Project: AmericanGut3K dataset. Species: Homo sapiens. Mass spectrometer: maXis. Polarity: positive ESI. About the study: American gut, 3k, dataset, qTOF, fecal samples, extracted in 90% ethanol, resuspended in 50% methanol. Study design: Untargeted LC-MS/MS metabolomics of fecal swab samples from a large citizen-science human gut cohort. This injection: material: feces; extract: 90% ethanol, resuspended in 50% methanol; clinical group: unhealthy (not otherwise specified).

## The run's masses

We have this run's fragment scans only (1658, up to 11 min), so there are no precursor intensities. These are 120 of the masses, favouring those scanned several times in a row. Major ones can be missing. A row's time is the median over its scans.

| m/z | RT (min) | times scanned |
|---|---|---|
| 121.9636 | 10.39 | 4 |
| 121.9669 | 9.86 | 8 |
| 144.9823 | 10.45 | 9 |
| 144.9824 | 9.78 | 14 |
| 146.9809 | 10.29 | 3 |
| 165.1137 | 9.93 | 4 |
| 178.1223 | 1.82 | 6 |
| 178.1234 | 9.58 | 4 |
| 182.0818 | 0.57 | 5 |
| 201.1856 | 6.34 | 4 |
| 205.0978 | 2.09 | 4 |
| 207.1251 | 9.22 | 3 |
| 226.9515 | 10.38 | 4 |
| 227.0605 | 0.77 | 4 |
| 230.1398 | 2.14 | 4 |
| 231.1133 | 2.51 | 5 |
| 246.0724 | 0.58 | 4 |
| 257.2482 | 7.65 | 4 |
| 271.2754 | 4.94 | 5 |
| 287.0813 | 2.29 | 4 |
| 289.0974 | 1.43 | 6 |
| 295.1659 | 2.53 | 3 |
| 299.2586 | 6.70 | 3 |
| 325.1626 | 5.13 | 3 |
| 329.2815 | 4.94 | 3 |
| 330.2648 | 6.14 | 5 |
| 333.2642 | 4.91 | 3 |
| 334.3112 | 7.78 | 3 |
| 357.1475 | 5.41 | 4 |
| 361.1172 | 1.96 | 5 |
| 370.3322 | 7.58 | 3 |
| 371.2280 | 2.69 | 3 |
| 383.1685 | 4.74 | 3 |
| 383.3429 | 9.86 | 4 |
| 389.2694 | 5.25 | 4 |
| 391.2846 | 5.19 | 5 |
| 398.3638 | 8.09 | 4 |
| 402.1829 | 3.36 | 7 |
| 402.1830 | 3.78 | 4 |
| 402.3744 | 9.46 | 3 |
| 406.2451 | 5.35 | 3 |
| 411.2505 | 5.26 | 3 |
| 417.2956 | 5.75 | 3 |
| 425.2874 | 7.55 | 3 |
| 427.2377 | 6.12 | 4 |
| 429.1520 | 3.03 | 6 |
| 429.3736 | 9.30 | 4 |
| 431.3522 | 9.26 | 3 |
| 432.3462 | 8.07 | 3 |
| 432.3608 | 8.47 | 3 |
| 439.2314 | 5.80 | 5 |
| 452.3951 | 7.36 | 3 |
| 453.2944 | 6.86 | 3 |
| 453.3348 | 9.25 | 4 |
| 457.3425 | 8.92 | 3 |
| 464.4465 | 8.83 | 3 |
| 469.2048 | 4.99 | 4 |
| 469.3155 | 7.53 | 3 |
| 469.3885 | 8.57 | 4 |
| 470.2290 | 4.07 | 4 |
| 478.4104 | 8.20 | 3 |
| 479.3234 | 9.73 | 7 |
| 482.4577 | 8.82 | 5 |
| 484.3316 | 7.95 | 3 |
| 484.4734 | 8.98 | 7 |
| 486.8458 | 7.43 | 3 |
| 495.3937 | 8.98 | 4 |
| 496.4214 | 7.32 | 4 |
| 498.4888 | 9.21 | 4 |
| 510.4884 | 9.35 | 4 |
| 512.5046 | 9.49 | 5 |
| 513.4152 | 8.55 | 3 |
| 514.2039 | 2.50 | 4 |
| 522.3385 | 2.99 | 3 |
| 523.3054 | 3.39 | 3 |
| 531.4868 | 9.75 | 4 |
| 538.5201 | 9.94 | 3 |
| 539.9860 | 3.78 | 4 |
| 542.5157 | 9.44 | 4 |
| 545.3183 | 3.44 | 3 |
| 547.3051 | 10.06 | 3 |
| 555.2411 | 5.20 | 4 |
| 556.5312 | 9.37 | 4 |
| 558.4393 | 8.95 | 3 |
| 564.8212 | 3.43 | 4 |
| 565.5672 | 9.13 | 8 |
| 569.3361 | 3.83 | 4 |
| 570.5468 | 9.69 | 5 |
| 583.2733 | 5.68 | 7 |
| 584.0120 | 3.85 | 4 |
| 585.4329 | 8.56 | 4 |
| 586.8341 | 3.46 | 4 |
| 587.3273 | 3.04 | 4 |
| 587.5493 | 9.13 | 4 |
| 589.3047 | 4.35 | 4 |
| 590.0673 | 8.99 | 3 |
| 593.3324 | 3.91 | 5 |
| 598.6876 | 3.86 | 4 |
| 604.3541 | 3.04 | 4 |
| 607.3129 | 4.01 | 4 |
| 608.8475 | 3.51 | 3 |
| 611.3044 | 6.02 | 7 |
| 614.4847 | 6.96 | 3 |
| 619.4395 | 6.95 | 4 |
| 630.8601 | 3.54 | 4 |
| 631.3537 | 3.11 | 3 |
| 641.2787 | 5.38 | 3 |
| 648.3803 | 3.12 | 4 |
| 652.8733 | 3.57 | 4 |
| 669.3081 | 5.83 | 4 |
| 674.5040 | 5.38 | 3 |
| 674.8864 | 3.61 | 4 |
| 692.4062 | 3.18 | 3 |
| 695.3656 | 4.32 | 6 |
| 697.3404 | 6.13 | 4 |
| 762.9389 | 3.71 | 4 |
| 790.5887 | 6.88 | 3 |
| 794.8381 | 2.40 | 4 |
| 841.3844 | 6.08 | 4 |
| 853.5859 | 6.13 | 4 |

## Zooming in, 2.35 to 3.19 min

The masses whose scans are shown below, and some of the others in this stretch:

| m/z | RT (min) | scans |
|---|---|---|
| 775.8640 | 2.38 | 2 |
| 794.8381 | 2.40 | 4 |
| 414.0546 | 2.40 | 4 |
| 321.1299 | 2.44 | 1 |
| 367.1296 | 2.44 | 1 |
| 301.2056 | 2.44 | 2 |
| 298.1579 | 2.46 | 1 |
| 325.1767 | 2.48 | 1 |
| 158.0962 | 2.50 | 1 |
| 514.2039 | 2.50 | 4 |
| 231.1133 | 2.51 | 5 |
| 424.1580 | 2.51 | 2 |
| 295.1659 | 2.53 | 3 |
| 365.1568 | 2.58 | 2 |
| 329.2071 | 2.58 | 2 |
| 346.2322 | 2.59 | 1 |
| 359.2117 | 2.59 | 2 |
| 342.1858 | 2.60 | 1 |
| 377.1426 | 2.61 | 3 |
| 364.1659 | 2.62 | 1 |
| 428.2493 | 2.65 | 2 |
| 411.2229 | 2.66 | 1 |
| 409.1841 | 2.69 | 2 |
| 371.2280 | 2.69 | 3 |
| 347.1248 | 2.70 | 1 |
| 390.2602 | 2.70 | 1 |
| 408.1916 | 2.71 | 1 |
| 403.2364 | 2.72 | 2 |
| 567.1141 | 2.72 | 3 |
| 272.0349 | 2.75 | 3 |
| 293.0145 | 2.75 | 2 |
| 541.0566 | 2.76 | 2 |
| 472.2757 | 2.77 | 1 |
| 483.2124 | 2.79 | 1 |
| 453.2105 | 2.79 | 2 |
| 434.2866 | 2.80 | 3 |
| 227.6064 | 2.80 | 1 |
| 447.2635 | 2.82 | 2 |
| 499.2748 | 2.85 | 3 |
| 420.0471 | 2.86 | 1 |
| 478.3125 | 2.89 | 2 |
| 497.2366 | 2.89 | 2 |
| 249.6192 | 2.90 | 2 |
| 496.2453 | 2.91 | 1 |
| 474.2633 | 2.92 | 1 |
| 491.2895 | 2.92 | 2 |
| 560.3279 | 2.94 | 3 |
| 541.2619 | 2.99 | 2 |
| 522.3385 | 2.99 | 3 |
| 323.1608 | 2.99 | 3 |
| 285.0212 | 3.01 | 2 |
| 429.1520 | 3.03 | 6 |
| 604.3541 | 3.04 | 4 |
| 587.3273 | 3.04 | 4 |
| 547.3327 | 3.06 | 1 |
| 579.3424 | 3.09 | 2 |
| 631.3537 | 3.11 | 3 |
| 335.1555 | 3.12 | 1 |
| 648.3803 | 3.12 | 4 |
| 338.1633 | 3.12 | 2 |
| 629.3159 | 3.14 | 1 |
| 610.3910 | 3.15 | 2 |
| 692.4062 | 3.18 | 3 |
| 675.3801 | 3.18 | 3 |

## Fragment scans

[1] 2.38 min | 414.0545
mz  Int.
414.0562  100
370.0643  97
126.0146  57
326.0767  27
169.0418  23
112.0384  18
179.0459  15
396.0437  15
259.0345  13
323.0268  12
Tentative composition C14H16N5O6S2+. Confidence 0.55.
Fragment ions: 126.0146 C6H6OS+•; 179.0459 C8H7N2O3+; 323.0268 C12H11N4O3S2+; 326.0767 C12H16N5O2S2+; 370.0643 C13H16N5O4S2+; 396.0437 C14H14N5O5S2+; 414.0562 precursor
Candidates for C14H15N5O6S2 [M+H]+, with the chance of each: CON=C(C(=O)NC(C(=O)O)C1NC2=C(COC2=O)CS1)c1csc(N)n1 0.07; CC1OC(=O)C2=C1CSC(C(NC(=O)C(=NO)c1csc(N)n1)C(=O)O)N2 0.06; not listed 0.87

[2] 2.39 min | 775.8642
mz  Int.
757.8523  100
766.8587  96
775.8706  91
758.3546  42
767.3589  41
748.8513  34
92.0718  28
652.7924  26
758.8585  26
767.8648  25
By mass alone: 92.0718 C3H10NO2+.

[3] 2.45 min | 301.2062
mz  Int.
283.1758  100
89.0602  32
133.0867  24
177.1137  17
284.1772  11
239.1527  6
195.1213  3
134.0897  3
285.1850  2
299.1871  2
By mass alone: 89.0602 C4H9O2+. Commonly read as 89.0602 (polyethylene glycol unit), though other structures fit.

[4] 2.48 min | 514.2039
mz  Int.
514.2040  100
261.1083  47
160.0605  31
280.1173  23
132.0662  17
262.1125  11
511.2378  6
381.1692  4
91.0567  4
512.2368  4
Likely formula C22H31N3O11 ([M+H]+, ion C22H32N3O11+). Confidence 0.89.
Fragment ions: 132.0662 C5H10NO3+; 160.0605 C6H10NO4+; 261.1083 C10H17N2O6+; 514.2040 precursor
Candidates for C22H31N3O11 [M+H]+, with the chance of each: O=C(O)CN(CCN(CC(=O)O)CC(=O)O)CCN(CC(=O)O)C(COCc1ccccc1)C(=O)O 0.47; O=C(O)CN(CCN(CC(=O)O)CC(=O)O)CCN(CC(=O)O)C(CCOc1ccccc1)C(=O)O 0.05; O=C(O)CN(CCOC(C(=O)O)c1ccccc1)CCN(CCN(CC(=O)O)CC(=O)O)CC(=O)O 0.04; not listed 0.44

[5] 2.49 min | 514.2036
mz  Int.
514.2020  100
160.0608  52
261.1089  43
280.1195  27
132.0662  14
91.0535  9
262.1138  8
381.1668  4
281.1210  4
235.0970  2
Likely O=C(O)CN(CCN(CC(=O)O)CC(=O)O)CCN(CC(=O)O)C(COCc1ccccc1)C(=O)O (C22H31N3O11, [M+H]+). Confidence 0.72.
Fragment ions: 132.0662 C5H10NO3+; 160.0608 C6H10NO4+ from *CCN(CC(=O)O)CC(=O)O; 235.0970 C13H15O4+; 261.1089 C10H17N2O6+ from *CCN(CCN(CC(=O)O)CC(=O)O)CC(=O)O; 280.1195 C14H18NO5+ from *CCN(CC(=O)O)C(COCc1ccccc1)C(=O)O; 381.1668 C18H25N2O7+ from *CCN(CCN(CC(=O)O)C(COCc1ccccc1)C(=O)O)CC(=O)O; 514.2020 precursor
Candidates for C22H31N3O11 [M+H]+, with the chance of each: O=C(O)CN(CCN(CC(=O)O)CC(=O)O)CCN(CC(=O)O)C(COCc1ccccc1)C(=O)O 0.72; not listed 0.28

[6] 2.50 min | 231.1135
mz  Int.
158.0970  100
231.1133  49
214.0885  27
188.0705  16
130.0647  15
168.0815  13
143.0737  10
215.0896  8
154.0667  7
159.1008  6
Likely Tetrahydroharman-3-carboxylic acid, CC1NC(C(=O)O)Cc2c1[nH]c1ccccc21 (C13H14N2O2, [M+H]+). Confidence 0.80. Likely class: Harmala alkaloids. This scan alone may not settle the call.
Fragment ions: 130.0647 C9H8N+ indolylmethyl (quinolinium); 154.0667 C11H8N+; 158.0970 C11H12N+; 168.0815 C12H10N+; 188.0705 C11H10NO2+; 231.1133 precursor
Candidates for C13H14N2O2 [M+H]+, with the chance of each: Tetrahydroharman-3-carboxylic acid, CC1NC(C(=O)O)Cc2c1[nH]c1ccccc21 0.80; not listed 0.20

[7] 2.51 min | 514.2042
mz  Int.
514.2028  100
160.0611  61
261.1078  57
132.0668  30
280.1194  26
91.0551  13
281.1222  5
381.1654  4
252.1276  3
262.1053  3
Likely O=C(O)CN(CCN(CC(=O)O)CC(=O)O)CCN(CC(=O)O)C(COCc1ccccc1)C(=O)O (C22H31N3O11, [M+H]+). Confidence 0.73. Likely class: Carboxylic acids and derivatives.
Fragment ions: 91.0551 C7H7+ benzyl/tropylium; 132.0668 C5H10NO3+; 160.0611 C6H10NO4+ from *CCN(CC(=O)O)CC(=O)O; 261.1078 C10H17N2O6+ from *CCN(CCN(CC(=O)O)CC(=O)O)CC(=O)O; 262.1053 C9H16N3O6+; 280.1194 C14H18NO5+ from *CCN(CC(=O)O)C(COCc1ccccc1)C(=O)O; 381.1654 C18H25N2O7+ from *CCN(CCN(CC(=O)O)C(COCc1ccccc1)C(=O)O)CC(=O)O; 514.2028 precursor
Candidates for C22H31N3O11 [M+H]+, with the chance of each: O=C(O)CN(CCN(CC(=O)O)CC(=O)O)CCN(CC(=O)O)C(COCc1ccccc1)C(=O)O 0.73; not listed 0.27

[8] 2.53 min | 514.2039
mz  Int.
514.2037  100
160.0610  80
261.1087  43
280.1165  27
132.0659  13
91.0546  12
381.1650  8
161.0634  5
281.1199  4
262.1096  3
Likely O=C(O)CN(CCN(CC(=O)O)CC(=O)O)CCN(CC(=O)O)C(COCc1ccccc1)C(=O)O (C22H31N3O11, [M+H]+). Confidence 0.73. Likely class: Carboxylic acids and derivatives.
Fragment ions: 91.0546 C7H7+ benzyl/tropylium; 132.0659 C5H10NO3+; 160.0610 C6H10NO4+ from *CCN(CC(=O)O)CC(=O)O; 261.1087 C10H17N2O6+ from *CCN(CCN(CC(=O)O)CC(=O)O)CC(=O)O; 514.2037 precursor
Candidates for C22H31N3O11 [M+H]+, with the chance of each: O=C(O)CN(CCN(CC(=O)O)CC(=O)O)CCN(CC(=O)O)C(COCc1ccccc1)C(=O)O 0.73; not listed 0.27

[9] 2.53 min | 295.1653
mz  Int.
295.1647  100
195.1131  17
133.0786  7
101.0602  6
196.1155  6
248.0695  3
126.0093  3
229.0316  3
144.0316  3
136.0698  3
Tentative composition C15H23N2O4+.

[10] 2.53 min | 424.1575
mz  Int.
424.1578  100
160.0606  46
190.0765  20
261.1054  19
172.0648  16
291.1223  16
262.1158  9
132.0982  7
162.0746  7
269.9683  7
Unassigned.

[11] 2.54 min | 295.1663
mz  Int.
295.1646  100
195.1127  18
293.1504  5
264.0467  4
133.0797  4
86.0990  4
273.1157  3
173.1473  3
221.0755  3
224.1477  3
Tentative composition C15H23N2O4+. This scan alone may not settle the call.

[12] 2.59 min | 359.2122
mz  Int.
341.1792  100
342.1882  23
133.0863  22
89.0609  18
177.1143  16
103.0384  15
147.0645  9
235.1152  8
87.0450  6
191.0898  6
Probably not a sample metabolite as such: magnesium adduct ion, MgC17H35O4S+. Confidence 0.81.

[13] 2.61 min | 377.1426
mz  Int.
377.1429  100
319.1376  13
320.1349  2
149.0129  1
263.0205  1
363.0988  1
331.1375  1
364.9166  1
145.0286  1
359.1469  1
Tentative composition C14H26NaO10+. Confidence 0.52.
Fragment ions: 145.0286 C9H5O2+; 319.1376 C12H24NaO8+; 331.1375 C13H24NaO8+; 377.1429 precursor

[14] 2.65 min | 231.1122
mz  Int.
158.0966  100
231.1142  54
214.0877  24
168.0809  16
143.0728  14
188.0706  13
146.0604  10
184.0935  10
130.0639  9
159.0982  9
Likely Tetrahydroharman-3-carboxylic acid, CC1NC(C(=O)O)Cc2c1[nH]c1ccccc21 (C13H14N2O2, [M+H]+). Confidence 0.75. Likely class: Harmala alkaloids. This scan alone may not settle the call.
Fragment ions: 143.0728 C10H9N+•; 146.0604 C9H8NO+; 158.0966 C11H12N+; 168.0809 C12H10N+; 188.0706 C11H10NO2+; 214.0877 C13H12NO2+; 231.1142 precursor
Candidates for C13H14N2O2 [M+H]+, with the chance of each: Tetrahydroharman-3-carboxylic acid, CC1NC(C(=O)O)Cc2c1[nH]c1ccccc21 0.75; not listed 0.25

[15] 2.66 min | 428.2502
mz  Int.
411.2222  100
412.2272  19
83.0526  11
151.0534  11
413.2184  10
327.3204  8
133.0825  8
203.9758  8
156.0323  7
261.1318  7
Likely formula C18H34O10 ([M+NH4]+, ion C18H38NO10+). This scan alone may not settle the call. Confidence 0.81.
Fragment ions: 411.2222 C18H35O10+
Candidates for C18H34O10 [M+NH4]+, with the chance of each: OCCOCCOCCOCCOCCOC1COC2C(OCCO)COC12 (in silico) 0.06; OCCOCCOCCOCCOCCOCCOC1COC2C(O)COC12 (in silico) 0.04; not listed 0.90

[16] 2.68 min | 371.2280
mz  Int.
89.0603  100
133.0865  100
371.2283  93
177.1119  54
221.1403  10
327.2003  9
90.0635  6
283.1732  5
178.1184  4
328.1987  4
Composition C16H35O9+; not identified further. Confidence 0.99. Likely class: Organooxygen compounds.
Fragment ions: 89.0603 C4H9O2+; 221.1403 C10H21O5+; 371.2283 precursor

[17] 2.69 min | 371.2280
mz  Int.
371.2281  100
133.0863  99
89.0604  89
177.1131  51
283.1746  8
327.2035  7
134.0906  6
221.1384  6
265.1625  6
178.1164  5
Likely Octaethylene glycol, OCCOCCOCCOCCOCCOCCOCCOCCO (C16H34O9, [M+H]+). Confidence 0.89.
Fragment ions: 89.0604 C4H9O2+ from *CCOCCO; 221.1384 C10H21O5+ from *CCOCCOCCOCCOCCO; 327.2035 C14H31O8+; 371.2281 precursor
Candidates for C16H34O9 [M+H]+, with the chance of each: Octaethylene glycol, OCCOCCOCCOCCOCCOCCOCCOCCO 0.89; not listed 0.11

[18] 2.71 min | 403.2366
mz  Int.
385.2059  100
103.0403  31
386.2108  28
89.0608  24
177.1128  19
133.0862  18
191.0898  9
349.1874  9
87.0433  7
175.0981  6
Probably not a sample metabolite as such: magnesium adduct ion, MgC14H36N4O6Na+. Confidence 0.73.

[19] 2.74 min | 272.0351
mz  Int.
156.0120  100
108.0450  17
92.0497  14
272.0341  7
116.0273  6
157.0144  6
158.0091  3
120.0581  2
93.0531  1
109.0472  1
Candidate ion formulas, none certain: C7H15NO6PS+ 0.74. Top candidate: [M+H]+ of C7H14NO6PS. Under C7H15NO6PS+: assigned product ions: 156.0120 C6H6NO2S+, 108.0450 C6H6NO+, 92.0497 C6H6N+.

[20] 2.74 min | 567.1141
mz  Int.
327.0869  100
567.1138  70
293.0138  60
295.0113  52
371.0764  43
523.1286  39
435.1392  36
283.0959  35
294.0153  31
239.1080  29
Candidate ion formulas, none certain: C20H29N2O13P2+ 0.08.

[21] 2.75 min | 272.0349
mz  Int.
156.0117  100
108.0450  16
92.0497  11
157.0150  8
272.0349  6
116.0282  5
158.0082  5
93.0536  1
Candidate ion formulas, none certain: C9H10N3O5S+ 0.15. By mass alone: 108.0450 C6H6NO+, 92.0497 C6H6N+.

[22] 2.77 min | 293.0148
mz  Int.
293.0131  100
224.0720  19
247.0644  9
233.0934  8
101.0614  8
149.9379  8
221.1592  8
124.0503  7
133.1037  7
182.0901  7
No confident match or formula.

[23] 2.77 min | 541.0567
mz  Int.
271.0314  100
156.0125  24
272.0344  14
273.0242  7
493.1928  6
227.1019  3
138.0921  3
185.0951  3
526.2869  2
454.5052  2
Possibly a dimer of the ion at 271.0314. Candidate ion formulas, none certain: C19H22N2NaO11S2+ 0.09.

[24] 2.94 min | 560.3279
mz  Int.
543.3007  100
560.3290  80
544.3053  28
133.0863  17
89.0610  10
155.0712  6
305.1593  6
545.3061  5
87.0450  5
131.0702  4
Likely formula C24H46O13 ([M+NH4]+, ion C24H50NO13+). Confidence 0.93.
Fragment ions: 87.0450 C4H7O2+; 89.0610 C4H9O2+; 155.0712 C8H11O3+; 305.1593 C14H25O7+; 543.3007 C24H47O13+; 560.3290 precursor

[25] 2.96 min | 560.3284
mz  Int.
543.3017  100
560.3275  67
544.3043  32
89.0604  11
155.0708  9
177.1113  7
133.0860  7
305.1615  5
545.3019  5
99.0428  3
Likely formula C24H46O13 ([M+NH4]+, ion C24H50NO13+). Confidence 0.93.
Fragment ions: 89.0604 C4H9O2+; 155.0708 C8H11O3+; 305.1615 C14H25O7+; 543.3017 C24H47O13+; 560.3275 precursor

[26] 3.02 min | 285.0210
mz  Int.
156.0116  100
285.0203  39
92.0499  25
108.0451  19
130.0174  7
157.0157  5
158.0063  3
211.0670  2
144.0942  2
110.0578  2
Sulfachloropyridazine, C10H9ClN4O2S, [M+H]+, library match (level 2). SMILES Clc1ccc(NS(=O)(=O)c2ccc(N)cc2)nn1 Alternative with the same formula: Sulfaclozine (Nc1ccc(S(=O)(=O)Nc2cncc(Cl)n2)cc1). Class: Benzenoids > Benzene and substituted derivatives.
Fragment ions: 92.0499 C6H6N+; 108.0451 C6H6NO+; 130.0174 C4H5ClN3+; 156.0116 C6H6NO2S+; 285.0203 precursor

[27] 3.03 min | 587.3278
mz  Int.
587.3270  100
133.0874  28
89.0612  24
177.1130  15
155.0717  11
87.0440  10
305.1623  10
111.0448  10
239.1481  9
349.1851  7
Composition C26H51O14+; not identified further. Another ion of the same compound would help confirm this. Confidence 0.95.
Fragment ions: 87.0440 C4H7O2+; 111.0448 C6H7O2+; 155.0717 C8H11O3+; 305.1623 C14H25O7+; 587.3270 precursor

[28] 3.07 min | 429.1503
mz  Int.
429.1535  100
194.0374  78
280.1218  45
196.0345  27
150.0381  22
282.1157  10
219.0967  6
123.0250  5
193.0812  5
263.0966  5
[M+H]+ of C22H25ClN4OS; best candidate, uncertain: CSc1ccccc1C(=N)N1CCN(CCc2cc3c(cc2Cl)NC(=O)C3)CC1. Confidence 0.62. Likely class: Indoles and derivatives.
Fragment ions: 150.0381 C8H8NS+; 194.0374 C10H9ClNO+; 196.0345 C13H8S+•; 280.1218 C14H19ClN3O+; 429.1535 precursor
Candidates for C22H25ClN4OS [M+H]+, with the chance of each: CSc1ccccc1C(=N)N1CCN(CCc2cc3c(cc2Cl)NC(=O)C3)CC1 0.62; not listed 0.38

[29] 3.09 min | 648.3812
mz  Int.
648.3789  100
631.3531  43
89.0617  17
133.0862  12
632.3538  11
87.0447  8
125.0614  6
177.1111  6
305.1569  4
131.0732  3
Likely formula C28H54O15 ([M+NH4]+, ion C28H58NO15+). Confidence 0.90.
Fragment ions: 87.0447 C4H7O2+; 631.3531 C28H55O15+; 648.3789 precursor
Candidates for C28H54O15 [M+NH4]+, with the chance of each: OCCOCCOCCOCCOCCOCCOC1COC2C(OCCOCCOCCOCCOCCO)COC12 (in silico) 0.08; O=C(O)CCCCC(=O)OCCOCCOCCOCCOCCOCCOCCOCCOCCOCCOCCO 0.05; not listed 0.87

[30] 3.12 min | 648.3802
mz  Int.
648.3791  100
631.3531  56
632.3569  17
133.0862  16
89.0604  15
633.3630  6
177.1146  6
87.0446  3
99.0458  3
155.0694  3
Likely formula C28H54O15 ([M+NH4]+, ion C28H58NO15+). Confidence 0.94.
Fragment ions: 87.0446 C4H7O2+; 89.0604 C4H9O2+; 631.3531 C28H55O15+; 648.3791 precursor
Candidates for C28H54O15 [M+NH4]+, with the chance of each: OCCOCCOCCOCCOCCOCCOC1COC2C(OCCOCCOCCOCCOCCO)COC12 (in silico) 0.08; O=C(O)CCCCC(=O)OCCOCCOCCOCCOCCOCCOCCOCCOCCOCCOCCO 0.05; not listed 0.87

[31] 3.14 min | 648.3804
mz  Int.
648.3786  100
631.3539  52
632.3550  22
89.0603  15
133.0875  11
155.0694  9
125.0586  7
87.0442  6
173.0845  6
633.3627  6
Likely formula C28H54O15 ([M+NH4]+, ion C28H58NO15+). Confidence 0.90.
Fragment ions: 87.0442 C4H7O2+; 89.0603 C4H9O2+; 173.0845 C11H11NO+•; 631.3539 C28H55O15+; 648.3786 precursor
Candidates for C28H54O15 [M+NH4]+, with the chance of each: OCCOCCOCCOCCOCCOCCOC1COC2C(OCCOCCOCCOCCOCCO)COC12 (in silico) 0.08; O=C(O)CCCCC(=O)OCCOCCOCCOCCOCCOCCOCCOCCOCCOCCOCCO 0.05; not listed 0.87

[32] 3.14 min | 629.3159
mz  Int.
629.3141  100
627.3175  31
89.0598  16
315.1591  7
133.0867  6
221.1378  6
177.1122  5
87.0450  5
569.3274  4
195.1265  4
By mass alone: 89.0598 C4H9O2+, 87.0450 C4H7O2+. Commonly read as 89.0598 (polyethylene glycol unit), though other structures fit.

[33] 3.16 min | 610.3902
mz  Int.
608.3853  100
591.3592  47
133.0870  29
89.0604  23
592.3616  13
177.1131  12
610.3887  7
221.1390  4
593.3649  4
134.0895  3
By mass alone: 89.0604 C4H9O2+. Commonly read as 89.0604 (polyethylene glycol unit), though other structures fit.

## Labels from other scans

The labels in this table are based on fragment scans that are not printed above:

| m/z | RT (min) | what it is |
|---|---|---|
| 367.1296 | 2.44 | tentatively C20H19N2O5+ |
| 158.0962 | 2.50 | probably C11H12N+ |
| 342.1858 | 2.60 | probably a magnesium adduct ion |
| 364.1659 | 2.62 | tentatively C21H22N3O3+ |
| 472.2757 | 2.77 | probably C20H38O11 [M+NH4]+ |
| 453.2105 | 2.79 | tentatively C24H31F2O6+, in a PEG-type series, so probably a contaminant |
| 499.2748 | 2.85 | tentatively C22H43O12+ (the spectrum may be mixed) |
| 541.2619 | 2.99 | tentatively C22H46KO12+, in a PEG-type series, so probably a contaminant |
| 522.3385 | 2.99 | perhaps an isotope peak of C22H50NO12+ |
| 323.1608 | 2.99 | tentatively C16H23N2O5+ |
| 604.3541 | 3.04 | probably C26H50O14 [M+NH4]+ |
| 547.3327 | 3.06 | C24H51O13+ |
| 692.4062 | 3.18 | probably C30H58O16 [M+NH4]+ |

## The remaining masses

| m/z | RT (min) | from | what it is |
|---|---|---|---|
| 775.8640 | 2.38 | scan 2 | unknown |
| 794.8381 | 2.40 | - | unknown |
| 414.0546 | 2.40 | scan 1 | tentatively C14H16N5O6S2+ |
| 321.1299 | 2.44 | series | probably a PEG-type polymer or detergent, one of a series 44.026 Da apart in neutral mass |
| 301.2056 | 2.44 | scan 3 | unknown |
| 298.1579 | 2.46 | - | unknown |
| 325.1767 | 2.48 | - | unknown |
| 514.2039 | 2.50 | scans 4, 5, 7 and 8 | likely O=C(O)CN(CCN(CC(=O)O)CC(=O)O)CCN(CC(=O)O)C(COCc1ccccc1)C(=O)O, C22H31N3O11 [M+H]+ |
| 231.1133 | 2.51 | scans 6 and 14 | likely Tetrahydroharman-3-carboxylic acid, C13H14N2O2 [M+H]+ |
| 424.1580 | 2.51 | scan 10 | unknown |
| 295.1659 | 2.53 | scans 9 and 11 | tentatively C15H23N2O4+ |
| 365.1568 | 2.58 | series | probably a PEG-type polymer or detergent, one of a series 44.026 Da apart in neutral mass |
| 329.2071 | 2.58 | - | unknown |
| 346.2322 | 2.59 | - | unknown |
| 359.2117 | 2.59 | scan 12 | probably a magnesium adduct ion |
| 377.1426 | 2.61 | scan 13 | tentatively C14H26NaO10+ |
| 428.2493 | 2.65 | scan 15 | probably C18H34O10 [M+NH4]+ |
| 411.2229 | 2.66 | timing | probably [M+H]+ of the molecule that gives 428.2493 (C18H34O10) |
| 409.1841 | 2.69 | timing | probably [M+K]+ of the molecule that gives 371.2280 (likely Octaethylene glycol), usually a lab contaminant |
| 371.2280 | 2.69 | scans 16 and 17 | likely Octaethylene glycol, C16H34O9 [M+H]+, usually a lab contaminant |
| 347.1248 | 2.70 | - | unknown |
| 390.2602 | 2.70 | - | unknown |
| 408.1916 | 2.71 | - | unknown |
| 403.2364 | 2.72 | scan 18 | probably a magnesium adduct ion |
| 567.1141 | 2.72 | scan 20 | unknown |
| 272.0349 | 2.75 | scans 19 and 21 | unknown |
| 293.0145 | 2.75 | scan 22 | unknown |
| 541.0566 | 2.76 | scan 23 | unknown |
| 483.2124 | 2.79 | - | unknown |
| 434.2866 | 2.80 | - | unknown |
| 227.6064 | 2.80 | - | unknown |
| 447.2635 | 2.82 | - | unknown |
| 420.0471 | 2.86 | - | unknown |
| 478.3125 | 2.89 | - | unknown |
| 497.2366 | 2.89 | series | probably a PEG-type polymer or detergent, one of a series 44.026 Da apart in neutral mass |
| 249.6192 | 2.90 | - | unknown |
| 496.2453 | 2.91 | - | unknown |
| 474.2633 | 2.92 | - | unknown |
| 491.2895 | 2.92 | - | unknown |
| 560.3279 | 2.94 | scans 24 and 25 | probably C24H46O13 [M+NH4]+ |
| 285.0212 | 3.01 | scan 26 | putatively Sulfachloropyridazine or an isomer, C10H9ClN4O2S [M+H]+, often an added standard |
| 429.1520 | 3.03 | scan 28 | tentatively CSc1ccccc1C(=N)N1CCN(CCc2cc3c(cc2Cl)NC(=O)C3)CC1, C22H25ClN4OS [M+H]+ |
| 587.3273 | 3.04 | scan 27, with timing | probably [M+H]+ of the molecule that gives 604.3541 (C26H50O14) |
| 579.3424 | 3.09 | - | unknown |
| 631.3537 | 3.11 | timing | probably [M+H]+ of the molecule that gives 648.3803 (C28H54O15) |
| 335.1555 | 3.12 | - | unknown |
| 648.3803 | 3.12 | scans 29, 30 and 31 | probably C28H54O15 [M+NH4]+ |
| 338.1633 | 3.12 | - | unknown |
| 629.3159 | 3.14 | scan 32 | unknown |
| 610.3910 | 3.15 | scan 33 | unknown |
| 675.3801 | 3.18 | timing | probably [M+H]+ of the molecule that gives 692.4062 (C30H58O16) |

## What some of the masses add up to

- At 2.65 min, 2 masses probably come from one molecule, C18H34O10: 428.2493 [M+NH4]+ and 411.2229 [M+H]+.
- At 2.69 min, 2 masses probably come from one molecule, likely Octaethylene glycol (C16H34O9), usually a lab contaminant: 371.2280 [M+H]+ and 409.1841 [M+K]+.
- At 3.04 min, 2 masses probably come from one molecule, C26H50O14: 604.3541 [M+NH4]+ and 587.3273 [M+H]+.
- At 3.12 min, 2 masses probably come from one molecule, C28H54O15: 648.3803 [M+NH4]+ and 631.3537 [M+H]+.
- At 3.18 min, 2 masses probably come from one molecule, C30H58O16: 692.4062 [M+NH4]+ and 675.3801 [M+H]+.